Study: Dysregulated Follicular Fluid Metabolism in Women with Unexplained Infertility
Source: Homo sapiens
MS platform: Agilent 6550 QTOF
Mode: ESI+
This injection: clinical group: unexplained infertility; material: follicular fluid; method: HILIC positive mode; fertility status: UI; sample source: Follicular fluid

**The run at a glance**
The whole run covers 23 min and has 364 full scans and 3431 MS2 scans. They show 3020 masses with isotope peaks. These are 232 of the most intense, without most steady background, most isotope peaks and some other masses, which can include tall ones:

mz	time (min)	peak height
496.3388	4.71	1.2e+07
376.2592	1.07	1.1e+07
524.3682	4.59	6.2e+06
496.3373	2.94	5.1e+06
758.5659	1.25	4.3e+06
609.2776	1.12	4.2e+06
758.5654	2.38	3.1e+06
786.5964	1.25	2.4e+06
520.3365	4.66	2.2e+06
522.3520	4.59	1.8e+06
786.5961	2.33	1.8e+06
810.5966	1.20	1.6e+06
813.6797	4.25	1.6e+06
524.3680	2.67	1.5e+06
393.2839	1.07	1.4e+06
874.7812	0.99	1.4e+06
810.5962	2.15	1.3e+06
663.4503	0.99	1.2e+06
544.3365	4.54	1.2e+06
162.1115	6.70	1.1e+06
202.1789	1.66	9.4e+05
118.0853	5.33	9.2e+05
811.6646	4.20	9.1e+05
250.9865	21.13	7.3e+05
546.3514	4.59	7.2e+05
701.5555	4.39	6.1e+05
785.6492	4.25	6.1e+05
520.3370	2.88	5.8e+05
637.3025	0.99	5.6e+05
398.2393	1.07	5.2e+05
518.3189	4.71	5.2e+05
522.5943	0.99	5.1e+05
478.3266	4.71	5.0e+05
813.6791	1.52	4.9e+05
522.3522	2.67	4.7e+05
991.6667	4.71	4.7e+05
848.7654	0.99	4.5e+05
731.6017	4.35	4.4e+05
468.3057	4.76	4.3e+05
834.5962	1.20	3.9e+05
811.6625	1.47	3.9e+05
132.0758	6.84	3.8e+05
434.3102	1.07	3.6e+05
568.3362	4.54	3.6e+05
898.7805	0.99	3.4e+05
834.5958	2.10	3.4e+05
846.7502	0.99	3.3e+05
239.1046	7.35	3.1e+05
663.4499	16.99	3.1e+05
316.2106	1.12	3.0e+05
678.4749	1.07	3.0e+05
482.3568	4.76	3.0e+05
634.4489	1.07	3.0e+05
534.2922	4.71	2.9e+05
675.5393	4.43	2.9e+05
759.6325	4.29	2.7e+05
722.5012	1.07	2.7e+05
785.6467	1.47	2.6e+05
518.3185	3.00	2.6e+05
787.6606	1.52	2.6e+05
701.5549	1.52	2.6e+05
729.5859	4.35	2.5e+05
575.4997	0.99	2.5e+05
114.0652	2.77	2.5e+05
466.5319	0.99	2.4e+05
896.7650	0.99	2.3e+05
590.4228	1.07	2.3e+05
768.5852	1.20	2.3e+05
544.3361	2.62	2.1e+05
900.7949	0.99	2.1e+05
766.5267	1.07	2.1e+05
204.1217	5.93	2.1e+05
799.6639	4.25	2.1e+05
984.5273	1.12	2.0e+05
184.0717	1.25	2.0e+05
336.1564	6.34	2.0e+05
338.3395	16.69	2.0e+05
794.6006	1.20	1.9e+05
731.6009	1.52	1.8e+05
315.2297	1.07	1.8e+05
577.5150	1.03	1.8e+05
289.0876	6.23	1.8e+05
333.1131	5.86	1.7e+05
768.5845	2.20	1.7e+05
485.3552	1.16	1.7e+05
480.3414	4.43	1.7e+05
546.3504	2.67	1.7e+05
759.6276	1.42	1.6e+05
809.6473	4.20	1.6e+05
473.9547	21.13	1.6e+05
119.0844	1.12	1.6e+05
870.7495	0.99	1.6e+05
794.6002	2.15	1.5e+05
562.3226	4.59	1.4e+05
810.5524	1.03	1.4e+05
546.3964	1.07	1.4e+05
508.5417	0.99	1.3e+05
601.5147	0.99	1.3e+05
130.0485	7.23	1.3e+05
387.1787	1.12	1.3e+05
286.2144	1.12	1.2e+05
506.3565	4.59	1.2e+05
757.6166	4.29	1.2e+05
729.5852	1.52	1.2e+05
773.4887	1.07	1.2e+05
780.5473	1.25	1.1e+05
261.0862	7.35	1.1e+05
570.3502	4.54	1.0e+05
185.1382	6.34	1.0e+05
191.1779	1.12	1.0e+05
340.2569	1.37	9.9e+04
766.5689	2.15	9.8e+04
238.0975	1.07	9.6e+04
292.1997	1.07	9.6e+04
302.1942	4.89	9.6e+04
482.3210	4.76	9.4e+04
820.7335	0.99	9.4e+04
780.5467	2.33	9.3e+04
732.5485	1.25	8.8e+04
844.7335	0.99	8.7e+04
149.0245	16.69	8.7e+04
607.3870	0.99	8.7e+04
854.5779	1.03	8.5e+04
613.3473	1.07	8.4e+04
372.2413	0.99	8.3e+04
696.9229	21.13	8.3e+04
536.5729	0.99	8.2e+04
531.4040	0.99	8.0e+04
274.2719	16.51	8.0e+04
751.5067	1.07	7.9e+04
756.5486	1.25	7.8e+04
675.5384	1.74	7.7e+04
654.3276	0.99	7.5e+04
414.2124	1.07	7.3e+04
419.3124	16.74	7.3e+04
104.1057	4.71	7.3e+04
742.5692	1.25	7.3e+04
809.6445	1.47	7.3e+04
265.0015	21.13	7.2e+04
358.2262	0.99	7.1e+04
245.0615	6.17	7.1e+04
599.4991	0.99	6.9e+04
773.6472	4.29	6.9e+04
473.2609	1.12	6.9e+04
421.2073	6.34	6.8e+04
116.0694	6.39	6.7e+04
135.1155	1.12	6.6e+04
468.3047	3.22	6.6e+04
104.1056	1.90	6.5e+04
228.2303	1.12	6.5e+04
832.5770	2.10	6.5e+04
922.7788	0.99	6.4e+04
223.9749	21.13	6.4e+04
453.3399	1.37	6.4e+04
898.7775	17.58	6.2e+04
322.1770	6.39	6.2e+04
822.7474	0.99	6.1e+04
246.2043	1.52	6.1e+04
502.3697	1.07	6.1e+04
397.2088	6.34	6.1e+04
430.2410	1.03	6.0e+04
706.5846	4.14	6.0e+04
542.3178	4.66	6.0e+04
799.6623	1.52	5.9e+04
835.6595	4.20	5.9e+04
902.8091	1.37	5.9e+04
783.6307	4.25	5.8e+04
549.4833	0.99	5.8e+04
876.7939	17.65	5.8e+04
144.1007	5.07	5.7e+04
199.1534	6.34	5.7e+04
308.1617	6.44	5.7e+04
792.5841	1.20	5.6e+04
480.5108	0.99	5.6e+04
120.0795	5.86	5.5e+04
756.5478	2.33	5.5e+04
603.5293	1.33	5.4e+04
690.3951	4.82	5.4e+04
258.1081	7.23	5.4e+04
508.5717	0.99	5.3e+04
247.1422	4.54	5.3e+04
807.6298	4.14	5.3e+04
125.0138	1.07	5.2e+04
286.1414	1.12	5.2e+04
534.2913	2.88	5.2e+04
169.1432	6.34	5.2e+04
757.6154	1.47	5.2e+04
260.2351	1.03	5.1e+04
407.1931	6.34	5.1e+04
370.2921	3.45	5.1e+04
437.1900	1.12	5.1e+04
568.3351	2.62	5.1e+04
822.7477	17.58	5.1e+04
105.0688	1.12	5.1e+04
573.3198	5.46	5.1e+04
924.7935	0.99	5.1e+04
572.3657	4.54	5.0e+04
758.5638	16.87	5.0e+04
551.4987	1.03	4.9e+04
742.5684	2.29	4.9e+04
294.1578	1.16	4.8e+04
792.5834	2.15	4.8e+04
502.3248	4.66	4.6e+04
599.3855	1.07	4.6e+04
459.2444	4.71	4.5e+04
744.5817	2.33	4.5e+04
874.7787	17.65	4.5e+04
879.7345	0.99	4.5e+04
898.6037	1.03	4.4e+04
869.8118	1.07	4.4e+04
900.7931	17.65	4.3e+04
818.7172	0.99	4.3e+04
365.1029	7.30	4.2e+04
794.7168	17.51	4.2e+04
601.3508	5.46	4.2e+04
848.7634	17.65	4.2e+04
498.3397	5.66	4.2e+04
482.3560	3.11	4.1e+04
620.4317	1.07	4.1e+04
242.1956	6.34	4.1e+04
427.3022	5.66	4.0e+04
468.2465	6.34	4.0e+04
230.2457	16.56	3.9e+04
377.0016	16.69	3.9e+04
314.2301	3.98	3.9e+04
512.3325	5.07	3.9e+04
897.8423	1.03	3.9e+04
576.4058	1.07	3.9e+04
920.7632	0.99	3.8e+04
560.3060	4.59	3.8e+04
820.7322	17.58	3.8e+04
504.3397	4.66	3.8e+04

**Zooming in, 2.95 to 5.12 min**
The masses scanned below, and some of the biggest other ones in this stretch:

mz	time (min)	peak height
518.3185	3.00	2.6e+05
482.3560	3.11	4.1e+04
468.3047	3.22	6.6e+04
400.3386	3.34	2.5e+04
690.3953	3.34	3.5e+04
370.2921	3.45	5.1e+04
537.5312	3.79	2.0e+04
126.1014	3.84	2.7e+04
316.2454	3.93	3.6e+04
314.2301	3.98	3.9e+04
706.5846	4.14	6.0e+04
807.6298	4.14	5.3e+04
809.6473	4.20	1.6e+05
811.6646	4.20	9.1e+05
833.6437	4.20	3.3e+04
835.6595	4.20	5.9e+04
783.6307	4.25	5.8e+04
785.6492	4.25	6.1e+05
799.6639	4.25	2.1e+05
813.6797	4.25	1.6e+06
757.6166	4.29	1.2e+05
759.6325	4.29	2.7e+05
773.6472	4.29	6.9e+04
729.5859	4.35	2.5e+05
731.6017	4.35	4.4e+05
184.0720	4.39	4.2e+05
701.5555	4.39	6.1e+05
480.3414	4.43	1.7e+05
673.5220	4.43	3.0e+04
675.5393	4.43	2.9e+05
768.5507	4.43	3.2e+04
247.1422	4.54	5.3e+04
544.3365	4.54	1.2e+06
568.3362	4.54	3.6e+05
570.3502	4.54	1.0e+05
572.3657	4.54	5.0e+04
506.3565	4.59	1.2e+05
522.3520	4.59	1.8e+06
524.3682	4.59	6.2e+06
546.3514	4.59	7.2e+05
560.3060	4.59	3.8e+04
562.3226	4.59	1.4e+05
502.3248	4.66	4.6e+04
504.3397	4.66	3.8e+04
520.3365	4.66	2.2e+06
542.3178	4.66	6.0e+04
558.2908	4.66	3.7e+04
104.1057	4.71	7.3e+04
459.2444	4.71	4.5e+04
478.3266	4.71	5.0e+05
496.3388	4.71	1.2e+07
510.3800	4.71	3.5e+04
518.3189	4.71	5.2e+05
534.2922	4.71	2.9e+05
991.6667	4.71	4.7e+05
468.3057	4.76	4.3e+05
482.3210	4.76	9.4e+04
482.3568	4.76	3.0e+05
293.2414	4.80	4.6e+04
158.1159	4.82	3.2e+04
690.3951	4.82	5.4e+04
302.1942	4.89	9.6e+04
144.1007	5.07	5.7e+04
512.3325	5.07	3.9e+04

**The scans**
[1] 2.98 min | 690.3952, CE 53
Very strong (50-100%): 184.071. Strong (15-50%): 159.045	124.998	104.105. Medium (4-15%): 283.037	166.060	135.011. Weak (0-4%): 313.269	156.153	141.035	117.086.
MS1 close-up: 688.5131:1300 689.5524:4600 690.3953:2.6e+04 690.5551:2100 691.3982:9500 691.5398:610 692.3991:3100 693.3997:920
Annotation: Likely the lipid PC 26:4;O3 (C34H60NO11P, [M+H]+). (p = 0.79).
Peaks:
104.105: C5H14NO+
124.998: C2H6O4P+
184.071: C5H15NO4P+

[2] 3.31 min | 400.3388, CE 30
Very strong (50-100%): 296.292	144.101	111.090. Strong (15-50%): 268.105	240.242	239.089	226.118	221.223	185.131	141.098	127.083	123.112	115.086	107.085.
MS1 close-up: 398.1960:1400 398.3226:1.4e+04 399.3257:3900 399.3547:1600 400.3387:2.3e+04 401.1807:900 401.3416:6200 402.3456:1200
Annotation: Ion formula probably C23H46NO4+.

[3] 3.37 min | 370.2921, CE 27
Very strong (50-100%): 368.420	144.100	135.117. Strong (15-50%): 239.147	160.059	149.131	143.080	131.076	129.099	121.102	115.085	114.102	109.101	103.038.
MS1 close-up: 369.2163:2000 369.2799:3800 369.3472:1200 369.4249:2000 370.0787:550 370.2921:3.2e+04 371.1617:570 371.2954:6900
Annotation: Ion formula probably C21H40NO4+. A better scan would help confirm this.

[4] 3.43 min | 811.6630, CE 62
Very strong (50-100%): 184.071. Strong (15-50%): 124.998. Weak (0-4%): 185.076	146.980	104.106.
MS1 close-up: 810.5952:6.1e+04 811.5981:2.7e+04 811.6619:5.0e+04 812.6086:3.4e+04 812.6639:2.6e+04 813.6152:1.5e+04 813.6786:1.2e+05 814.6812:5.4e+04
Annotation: Likely formula C47H91N2O6P ([M+H]+, ion C47H92N2O6P+). (p = 0.95). Likely class: Sphingolipids.
Peaks:
124.998: C2H6O4P+
184.071: C5H15NO4P+

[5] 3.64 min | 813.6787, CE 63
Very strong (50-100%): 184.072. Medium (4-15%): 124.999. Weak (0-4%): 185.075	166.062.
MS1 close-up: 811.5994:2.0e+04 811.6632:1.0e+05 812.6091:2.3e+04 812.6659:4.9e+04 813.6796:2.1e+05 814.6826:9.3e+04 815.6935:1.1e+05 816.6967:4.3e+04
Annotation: sphingomyelin; SM 42:2;O2; C47H93N2O6P; [M+H]+. Only the total of carbons and double bonds is known.
Peaks:
124.999: C2H6O4P+
184.072: C5H15NO4P+

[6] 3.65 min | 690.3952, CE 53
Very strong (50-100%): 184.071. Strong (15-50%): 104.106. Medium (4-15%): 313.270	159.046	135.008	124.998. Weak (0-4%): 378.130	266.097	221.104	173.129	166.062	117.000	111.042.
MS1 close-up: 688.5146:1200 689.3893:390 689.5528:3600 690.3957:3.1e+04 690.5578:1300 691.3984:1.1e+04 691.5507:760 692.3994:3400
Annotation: Likely the lipid PC 26:4;O3 (C34H60NO11P, [M+H]+). (p = 0.79).
Peaks:
104.106: C5H14NO+
124.998: C2H6O4P+
184.071: C5H15NO4P+

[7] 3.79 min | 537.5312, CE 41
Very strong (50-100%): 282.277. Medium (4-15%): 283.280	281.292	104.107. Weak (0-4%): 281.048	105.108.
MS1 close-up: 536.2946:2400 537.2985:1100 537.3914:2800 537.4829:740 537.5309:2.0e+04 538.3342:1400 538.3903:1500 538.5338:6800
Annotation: Composition C34H69N2O2+; not identified further. A better scan would help confirm this. (p = 0.92).
Peaks:
104.107: C5H14NO+
281.292: C18H37N2+
282.277: C18H36NO+

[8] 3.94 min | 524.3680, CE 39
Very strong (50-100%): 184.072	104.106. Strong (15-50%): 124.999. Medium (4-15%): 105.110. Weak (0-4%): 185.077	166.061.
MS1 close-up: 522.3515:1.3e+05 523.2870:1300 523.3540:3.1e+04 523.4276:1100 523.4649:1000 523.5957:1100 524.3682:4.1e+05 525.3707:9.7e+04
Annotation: Fragments are those of a lysophosphatidylcholine. Mass fits LPC 18:0, C26H54NO7P, as [M+H]+.
Peaks:
104.106: C5H14NO+
124.999: C2H6O4P+
184.072: C5H15NO4P+

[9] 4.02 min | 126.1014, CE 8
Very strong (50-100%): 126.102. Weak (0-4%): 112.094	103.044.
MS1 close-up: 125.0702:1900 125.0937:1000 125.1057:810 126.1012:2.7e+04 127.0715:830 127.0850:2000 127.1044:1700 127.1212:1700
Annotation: Ion formula probably C6H12N3+. A better scan would help confirm this.

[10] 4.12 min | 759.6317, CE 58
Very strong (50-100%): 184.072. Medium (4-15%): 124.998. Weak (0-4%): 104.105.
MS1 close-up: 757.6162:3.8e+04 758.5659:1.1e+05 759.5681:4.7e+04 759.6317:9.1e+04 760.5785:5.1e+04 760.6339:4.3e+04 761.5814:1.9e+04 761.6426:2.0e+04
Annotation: Fragments are those of a sphingomyelin. Mass fits SM 38:1;O2, C43H87N2O6P, as [M+H]+. Sum composition; the individual chains are not resolved.
Peaks:
124.998: C2H6O4P+
184.072: C5H15NO4P+

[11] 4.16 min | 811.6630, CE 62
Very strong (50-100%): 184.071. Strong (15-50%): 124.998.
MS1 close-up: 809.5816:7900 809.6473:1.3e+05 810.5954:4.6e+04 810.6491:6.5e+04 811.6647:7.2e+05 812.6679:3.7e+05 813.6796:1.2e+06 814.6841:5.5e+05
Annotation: [M+H]+ of SM 42:3;O2, C47H91N2O6P (rule-based lipid annotation). Only the total of carbons and double bonds is known.
Peaks:
184.071: C5H15NO4P+

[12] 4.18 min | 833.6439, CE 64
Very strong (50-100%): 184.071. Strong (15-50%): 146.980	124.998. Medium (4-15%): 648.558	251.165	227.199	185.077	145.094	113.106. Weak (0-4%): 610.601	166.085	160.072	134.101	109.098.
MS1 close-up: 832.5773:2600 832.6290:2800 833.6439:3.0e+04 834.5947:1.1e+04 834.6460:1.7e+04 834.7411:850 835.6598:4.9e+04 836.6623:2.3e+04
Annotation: Elutes with scan 11, and together they fit one molecule, C47H91N2O6P, as [M+H]+ there and [M+Na]+ here. So this ion is probably C47H91N2NaO6P+.
Peaks:
113.106: C6H13N2+
146.980: C2H5NaO4P+
227.199: C14H27O2+

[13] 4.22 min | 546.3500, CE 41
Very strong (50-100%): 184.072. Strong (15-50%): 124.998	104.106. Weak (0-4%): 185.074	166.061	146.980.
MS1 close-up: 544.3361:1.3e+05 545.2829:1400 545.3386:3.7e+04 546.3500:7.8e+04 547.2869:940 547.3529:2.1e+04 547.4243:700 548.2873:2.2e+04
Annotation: This mass peaks at the same time as that of scan 8, and the two masses fit one molecule, C26H54NO7P, as [M+H]+ there and [M+Na]+ here. Going by this scan only: Likely formula C28H52NO7P ([M+H]+, ion C28H53NO7P+). (p = 0.98). Likely class: Glycerophospholipids.
Peaks:
104.106: C5H14NO+
124.998: C2H6O4P+
184.072: C5H15NO4P+

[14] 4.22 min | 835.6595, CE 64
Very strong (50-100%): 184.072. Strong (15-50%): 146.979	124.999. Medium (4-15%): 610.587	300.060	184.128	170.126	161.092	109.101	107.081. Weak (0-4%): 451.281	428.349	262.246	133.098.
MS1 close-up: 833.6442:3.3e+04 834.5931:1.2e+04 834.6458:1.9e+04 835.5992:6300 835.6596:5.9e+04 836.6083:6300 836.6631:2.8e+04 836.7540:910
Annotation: This mass peaks at the same time as that of scan 5, and the two masses fit one molecule, C47H93N2O6P, as [M+H]+ there and [M+Na]+ here. So this ion is probably C47H93N2NaO6P+.
Peaks:
161.092: C9H14NaO+
610.587: C42H76NO+

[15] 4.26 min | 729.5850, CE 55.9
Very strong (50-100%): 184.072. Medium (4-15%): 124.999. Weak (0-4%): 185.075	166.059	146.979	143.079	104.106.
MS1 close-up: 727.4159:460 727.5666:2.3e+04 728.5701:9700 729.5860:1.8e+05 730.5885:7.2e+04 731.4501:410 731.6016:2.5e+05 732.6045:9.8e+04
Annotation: Likely formula C41H81N2O6P ([M+H]+, ion C41H82N2O6P+). (p = 0.99). Likely class: Sphingolipids.
Peaks:
124.999: C2H6O4P+
184.072: C5H15NO4P+

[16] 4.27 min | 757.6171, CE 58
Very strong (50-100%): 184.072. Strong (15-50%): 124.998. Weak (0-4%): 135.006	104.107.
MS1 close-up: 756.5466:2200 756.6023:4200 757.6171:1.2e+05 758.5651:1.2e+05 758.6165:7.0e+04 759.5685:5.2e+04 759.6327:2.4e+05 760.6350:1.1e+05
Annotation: SM 38:2;O2, C43H85N2O6P, [M+H]+; sphingomyelin by its class-specific fragments.
Peaks:
124.998: C2H6O4P+
184.072: C5H15NO4P+

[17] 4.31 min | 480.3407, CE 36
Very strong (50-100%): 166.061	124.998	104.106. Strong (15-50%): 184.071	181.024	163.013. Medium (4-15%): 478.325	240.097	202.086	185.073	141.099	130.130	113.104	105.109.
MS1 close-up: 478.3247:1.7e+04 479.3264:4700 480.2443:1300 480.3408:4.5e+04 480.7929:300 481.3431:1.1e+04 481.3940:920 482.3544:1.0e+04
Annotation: Level 3: C24H50NO6P | [M+H]+ | LPC O-16:1 or isomer. Class: ether lysophosphatidylcholine.
Peaks:
104.106: C5H14NO+
124.998: C2H6O4P+
166.061: C5H13NO3P+
181.024: C5H10O5P+
184.071: C5H15NO4P+
240.097: C8H19NO5P+

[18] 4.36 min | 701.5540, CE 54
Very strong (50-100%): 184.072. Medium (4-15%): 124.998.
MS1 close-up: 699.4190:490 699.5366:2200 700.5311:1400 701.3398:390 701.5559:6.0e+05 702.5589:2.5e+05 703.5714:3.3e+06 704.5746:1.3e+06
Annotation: Lipid SM 34:2;O2 (C39H77N2O6P, [M+H]+); chains and positions are not fixed. (p = 0.99).
Peaks:
124.998: C2H6O4P+
184.072: C5H15NO4P+

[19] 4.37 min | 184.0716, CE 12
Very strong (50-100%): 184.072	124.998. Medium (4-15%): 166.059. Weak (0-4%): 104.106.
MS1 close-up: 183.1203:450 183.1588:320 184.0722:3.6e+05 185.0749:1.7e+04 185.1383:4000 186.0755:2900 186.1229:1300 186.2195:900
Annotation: Appears at about the same time as scan 18, which has this ion among its fragments, so it may be a piece broken off in the ion source. Going by this scan only: Composition C5H15NO4P+; not identified further. May be an in-source fragment. (p = 1.00).
Peaks:
104.106: C5H14NO+ (loss of HPO3)
124.998: C2H6O4P+ (loss of C3H9N)
184.072: C5H15NO4P+ precursor

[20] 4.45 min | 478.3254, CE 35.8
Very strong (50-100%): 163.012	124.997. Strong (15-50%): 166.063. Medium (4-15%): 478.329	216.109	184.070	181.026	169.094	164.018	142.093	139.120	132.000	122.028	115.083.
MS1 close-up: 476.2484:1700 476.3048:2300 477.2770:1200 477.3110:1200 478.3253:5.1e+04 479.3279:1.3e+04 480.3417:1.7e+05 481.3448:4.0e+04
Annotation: Ion formula probably C24H49NO6P+. A better scan would help confirm this.

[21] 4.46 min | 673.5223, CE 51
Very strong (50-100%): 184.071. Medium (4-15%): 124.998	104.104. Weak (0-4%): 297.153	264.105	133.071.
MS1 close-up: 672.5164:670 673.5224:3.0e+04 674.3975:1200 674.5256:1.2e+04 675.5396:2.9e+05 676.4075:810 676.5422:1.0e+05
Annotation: Lipid: SM 32:2;O2 (C37H73N2O6P, [M+H]+). Only the total of carbons and double bonds is known.
Peaks:
124.998: C2H6O4P+
184.071: C5H15NO4P+

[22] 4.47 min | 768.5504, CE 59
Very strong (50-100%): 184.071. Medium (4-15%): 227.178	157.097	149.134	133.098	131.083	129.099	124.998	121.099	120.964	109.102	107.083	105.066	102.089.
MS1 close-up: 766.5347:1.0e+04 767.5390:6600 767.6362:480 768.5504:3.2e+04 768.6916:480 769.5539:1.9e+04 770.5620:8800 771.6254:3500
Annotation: Ion formula probably C43H79NO8P+.
Peaks:
102.089: C5H12NO+
121.099: C9H13+
124.998: C2H6O4P+
184.071: C5H15NO4P+
227.178: C17H23+

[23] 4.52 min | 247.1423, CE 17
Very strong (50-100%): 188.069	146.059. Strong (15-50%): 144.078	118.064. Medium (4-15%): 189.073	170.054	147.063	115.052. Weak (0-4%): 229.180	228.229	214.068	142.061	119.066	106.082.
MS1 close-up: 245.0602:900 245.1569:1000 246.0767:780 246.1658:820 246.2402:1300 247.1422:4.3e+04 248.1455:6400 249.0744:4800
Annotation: Composition C14H19N2O2+; not identified further. A better scan would help confirm this. (p = 0.98).
Peaks:
115.052: C9H7+
118.064: C8H8N+
144.078: C10H10N+
146.059: C9H8NO+
188.069: C11H10NO2+ (loss of C3H9N)

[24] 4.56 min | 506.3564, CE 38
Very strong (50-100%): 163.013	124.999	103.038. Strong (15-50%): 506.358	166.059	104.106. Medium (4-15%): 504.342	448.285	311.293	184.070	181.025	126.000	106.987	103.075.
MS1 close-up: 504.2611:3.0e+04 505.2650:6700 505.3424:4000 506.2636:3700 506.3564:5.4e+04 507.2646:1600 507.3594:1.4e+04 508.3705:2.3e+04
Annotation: Ion formula probably C26H53NO6P+. (p = 0.51).
Peaks:
103.038: C4H7O3+
103.075: C5H11O2+
104.106: C5H14NO+
124.999: C2H6O4P+
163.013: C5H8O4P+
181.025: C5H10O5P+
506.358: C26H53NO6P+ precursor

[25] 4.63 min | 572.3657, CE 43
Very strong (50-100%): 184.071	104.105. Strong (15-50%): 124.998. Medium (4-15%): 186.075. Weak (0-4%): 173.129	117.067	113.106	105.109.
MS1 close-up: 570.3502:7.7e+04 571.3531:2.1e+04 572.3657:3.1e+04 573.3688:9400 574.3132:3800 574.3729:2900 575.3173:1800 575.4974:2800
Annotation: lysophosphatidylcholine; LPC 22:4; C30H54NO7P; [M+H]+. The chain is known only by its carbons and double bonds.
Peaks:
104.105: C5H14NO+
124.998: C2H6O4P+
184.071: C5H15NO4P+
186.075: C8H12NO4+

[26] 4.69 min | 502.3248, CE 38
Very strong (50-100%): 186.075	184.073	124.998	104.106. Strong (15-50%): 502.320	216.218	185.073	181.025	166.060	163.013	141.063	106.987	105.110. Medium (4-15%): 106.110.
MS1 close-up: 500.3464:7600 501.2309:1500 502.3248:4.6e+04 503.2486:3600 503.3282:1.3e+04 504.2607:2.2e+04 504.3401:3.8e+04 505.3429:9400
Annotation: Tentatively the lipid LPC 18:2 (C26H50NO7P, [M+H-H2O]+). Another ion of the same compound would help confirm this. (p = 0.64).
Peaks:
104.106: C5H14NO+
124.998: C2H6O4P+
163.013: C5H8O4P+
166.060: C5H13NO3P+
181.025: C5H10O5P+
502.320: C26H49NO6P+ precursor

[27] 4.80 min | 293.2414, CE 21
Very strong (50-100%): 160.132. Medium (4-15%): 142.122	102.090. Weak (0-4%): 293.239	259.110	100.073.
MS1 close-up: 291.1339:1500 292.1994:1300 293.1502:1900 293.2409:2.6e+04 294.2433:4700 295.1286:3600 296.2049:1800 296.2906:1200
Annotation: [M+H]+ of C14H32N2O4; best candidate, uncertain: Edetol, CC(O)CN(CCN(CC(C)O)CC(C)O)CC(C)O. (p = 0.53). Likely class: Organonitrogen compounds.
Ranked candidates for C14H32N2O4 [M+H]+:
Edetol, CC(O)CN(CCN(CC(C)O)CC(C)O)CC(C)O: 0.53
none of these: 0.47
Peaks:
102.090: C5H12NO+
142.122: C8H16NO+
160.132: C8H18NO2+
293.239: C14H33N2O4+ precursor

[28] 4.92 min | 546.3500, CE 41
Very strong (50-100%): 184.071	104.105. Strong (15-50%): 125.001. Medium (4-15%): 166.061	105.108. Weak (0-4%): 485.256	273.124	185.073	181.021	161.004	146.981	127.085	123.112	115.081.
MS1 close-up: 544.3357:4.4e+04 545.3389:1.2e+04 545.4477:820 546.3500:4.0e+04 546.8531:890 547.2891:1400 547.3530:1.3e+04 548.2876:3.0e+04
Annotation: This mass peaks at the same time as that of scan 8, and the two masses fit one molecule, C26H54NO7P, as [M+H]+ there and [M+Na]+ here. That would make the ion C26H54NNaO7P+.
Peaks:
104.105: C5H14NO+

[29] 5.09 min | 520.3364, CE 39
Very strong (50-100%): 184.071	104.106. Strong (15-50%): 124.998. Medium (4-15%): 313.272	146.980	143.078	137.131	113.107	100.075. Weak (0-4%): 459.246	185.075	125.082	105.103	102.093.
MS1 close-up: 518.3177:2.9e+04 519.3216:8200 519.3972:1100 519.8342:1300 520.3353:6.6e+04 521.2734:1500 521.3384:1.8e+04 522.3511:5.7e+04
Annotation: Likely formula C26H50NO7P ([M+H]+, ion C26H51NO7P+). (p = 0.92).
Peaks:
100.075: C5H10NO+
104.106: C5H14NO+
124.998: C2H6O4P+
137.131: C10H17+
184.071: C5H15NO4P+
313.272: C19H37O3+

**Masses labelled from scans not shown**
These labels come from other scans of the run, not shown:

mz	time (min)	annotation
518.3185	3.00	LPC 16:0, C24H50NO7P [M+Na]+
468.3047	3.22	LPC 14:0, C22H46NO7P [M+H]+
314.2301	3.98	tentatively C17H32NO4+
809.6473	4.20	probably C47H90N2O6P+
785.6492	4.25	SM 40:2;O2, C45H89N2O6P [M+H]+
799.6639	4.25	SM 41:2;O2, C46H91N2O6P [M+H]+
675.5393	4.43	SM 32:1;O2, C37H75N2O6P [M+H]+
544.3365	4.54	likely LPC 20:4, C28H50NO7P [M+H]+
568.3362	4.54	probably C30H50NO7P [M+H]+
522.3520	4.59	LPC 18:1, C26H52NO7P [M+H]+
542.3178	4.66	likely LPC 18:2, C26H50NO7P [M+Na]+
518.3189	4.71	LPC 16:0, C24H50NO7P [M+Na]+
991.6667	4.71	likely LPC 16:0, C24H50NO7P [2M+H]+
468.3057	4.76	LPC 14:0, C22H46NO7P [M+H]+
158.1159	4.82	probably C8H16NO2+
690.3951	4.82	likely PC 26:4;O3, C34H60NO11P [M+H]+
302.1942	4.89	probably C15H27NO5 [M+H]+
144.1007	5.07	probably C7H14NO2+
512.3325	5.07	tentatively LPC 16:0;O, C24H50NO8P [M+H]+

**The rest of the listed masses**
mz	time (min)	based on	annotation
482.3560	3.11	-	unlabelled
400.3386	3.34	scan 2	tentatively C23H46NO4+
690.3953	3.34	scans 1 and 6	likely PC 26:4;O3, C34H60NO11P [M+H]+
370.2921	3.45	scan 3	tentatively C21H40NO4+
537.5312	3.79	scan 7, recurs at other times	probably C34H69N2O2+ (perhaps background, or a peak's tail)
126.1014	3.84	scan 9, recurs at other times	tentatively C6H12N3+ (perhaps background, or a peak's tail)
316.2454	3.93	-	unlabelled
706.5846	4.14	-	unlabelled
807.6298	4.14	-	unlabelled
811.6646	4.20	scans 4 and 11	SM 42:3;O2, C47H91N2O6P [M+H]+
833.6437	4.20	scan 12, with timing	probably [M+Na]+ of the molecule that gives 811.6646 (SM 42:3;O2)
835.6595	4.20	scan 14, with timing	probably [M+Na]+ of the molecule that gives 813.6797 (SM 42:2;O2)
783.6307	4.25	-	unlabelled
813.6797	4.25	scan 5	SM 42:2;O2, C47H93N2O6P [M+H]+
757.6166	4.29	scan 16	SM 38:2;O2, C43H85N2O6P [M+H]+
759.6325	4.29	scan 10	SM 38:1;O2, C43H87N2O6P [M+H]+
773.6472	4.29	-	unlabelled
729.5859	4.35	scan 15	probably C41H81N2O6P [M+H]+
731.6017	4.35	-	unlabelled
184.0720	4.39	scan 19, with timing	C5H15NO4P+, probably an in-source fragment of the molecule that gives 701.5555 (SM 34:2;O2)
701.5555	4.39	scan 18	SM 34:2;O2, C39H77N2O6P [M+H]+
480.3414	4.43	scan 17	tentatively LPC O-16:1 or an isomer, C24H50NO6P [M+H]+
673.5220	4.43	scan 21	SM 32:2;O2, C37H73N2O6P [M+H]+
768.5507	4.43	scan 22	tentatively C43H79NO8P+
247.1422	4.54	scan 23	probably C14H19N2O2+
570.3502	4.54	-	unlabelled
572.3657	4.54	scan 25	LPC 22:4, C30H54NO7P [M+H]+
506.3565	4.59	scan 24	tentatively C26H53NO6P+
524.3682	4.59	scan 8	LPC 18:0, C26H54NO7P [M+H]+
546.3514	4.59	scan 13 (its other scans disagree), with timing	probably C28H52NO7P [M+H]+, though it may just be [M+Na]+ of the molecule that gives 524.3682 (LPC 18:0)
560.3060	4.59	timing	probably [M+K]+ of the molecule that gives 522.3520 (LPC 18:1)
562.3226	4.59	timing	probably [M+K]+ of the molecule that gives 524.3682 (LPC 18:0)
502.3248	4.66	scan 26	tentatively LPC 18:2, C26H50NO7P [M+H-H2O]+
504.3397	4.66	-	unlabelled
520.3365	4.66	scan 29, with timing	probably [M+H]+ of the molecule that gives 542.3178 (likely LPC 18:2)
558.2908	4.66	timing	probably [M+K]+ of the molecule that gives 542.3178 (likely LPC 18:2)
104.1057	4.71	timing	probably an in-source fragment of the molecule that gives 502.3248 (tentatively LPC 18:2)
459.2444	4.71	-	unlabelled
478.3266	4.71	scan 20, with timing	probably [M+H-H2O]+ of the molecule that gives 991.6667 (likely LPC 16:0)
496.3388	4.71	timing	probably [M+H]+ of the molecule that gives 518.3189 (LPC 16:0)
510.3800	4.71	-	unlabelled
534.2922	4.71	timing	probably [M+K]+ of the molecule that gives 518.3189 (LPC 16:0)
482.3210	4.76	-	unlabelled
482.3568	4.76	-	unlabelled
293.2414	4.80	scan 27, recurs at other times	tentatively Edetol, C14H32N2O4 [M+H]+, usually a lab contaminant (perhaps background, or a peak's tail)

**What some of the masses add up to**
- At 4.20 min, 2 masses probably come from one molecule, SM 42:3;O2 (C47H91N2O6P): 811.6646 [M+H]+ and 833.6437 [M+Na]+.
- At 4.25 min, 2 masses probably come from one molecule, SM 42:2;O2 (C47H93N2O6P): 813.6797 [M+H]+ and 835.6595 [M+Na]+.
- At 4.39 min, 2 masses probably come from one molecule, SM 34:2;O2 (C39H77N2O6P): 701.5555 [M+H]+ and 184.0720 fragment.
- At 4.59 min, 2 masses probably come from one molecule, LPC 18:0 (C26H54NO7P): 524.3682 [M+H]+ and 562.3226 [M+K]+.
- At 4.59 min, 2 masses probably come from one molecule, LPC 18:1 (C26H52NO7P): 522.3520 [M+H]+ and 560.3060 [M+K]+.
- At 4.66 min, 3 masses probably come from one molecule, likely LPC 18:2 (C26H50NO7P): 542.3178 [M+Na]+, 520.3365 [M+H]+ and 558.2908 [M+K]+.
- At 4.66 min, 2 masses probably come from one molecule, tentatively LPC 18:2 (C26H50NO7P): 502.3248 [M+H-H2O]+ and 104.1057 fragment.
- At 4.71 min, 3 masses probably come from one molecule, LPC 16:0 (C24H50NO7P): 518.3189 [M+Na]+, 496.3388 [M+H]+ and 534.2922 [M+K]+.
- At 4.71 min, 2 masses probably come from one molecule, likely LPC 16:0 (C24H50NO7P): 991.6667 [2M+H]+ and 478.3266 [M+H-H2O]+.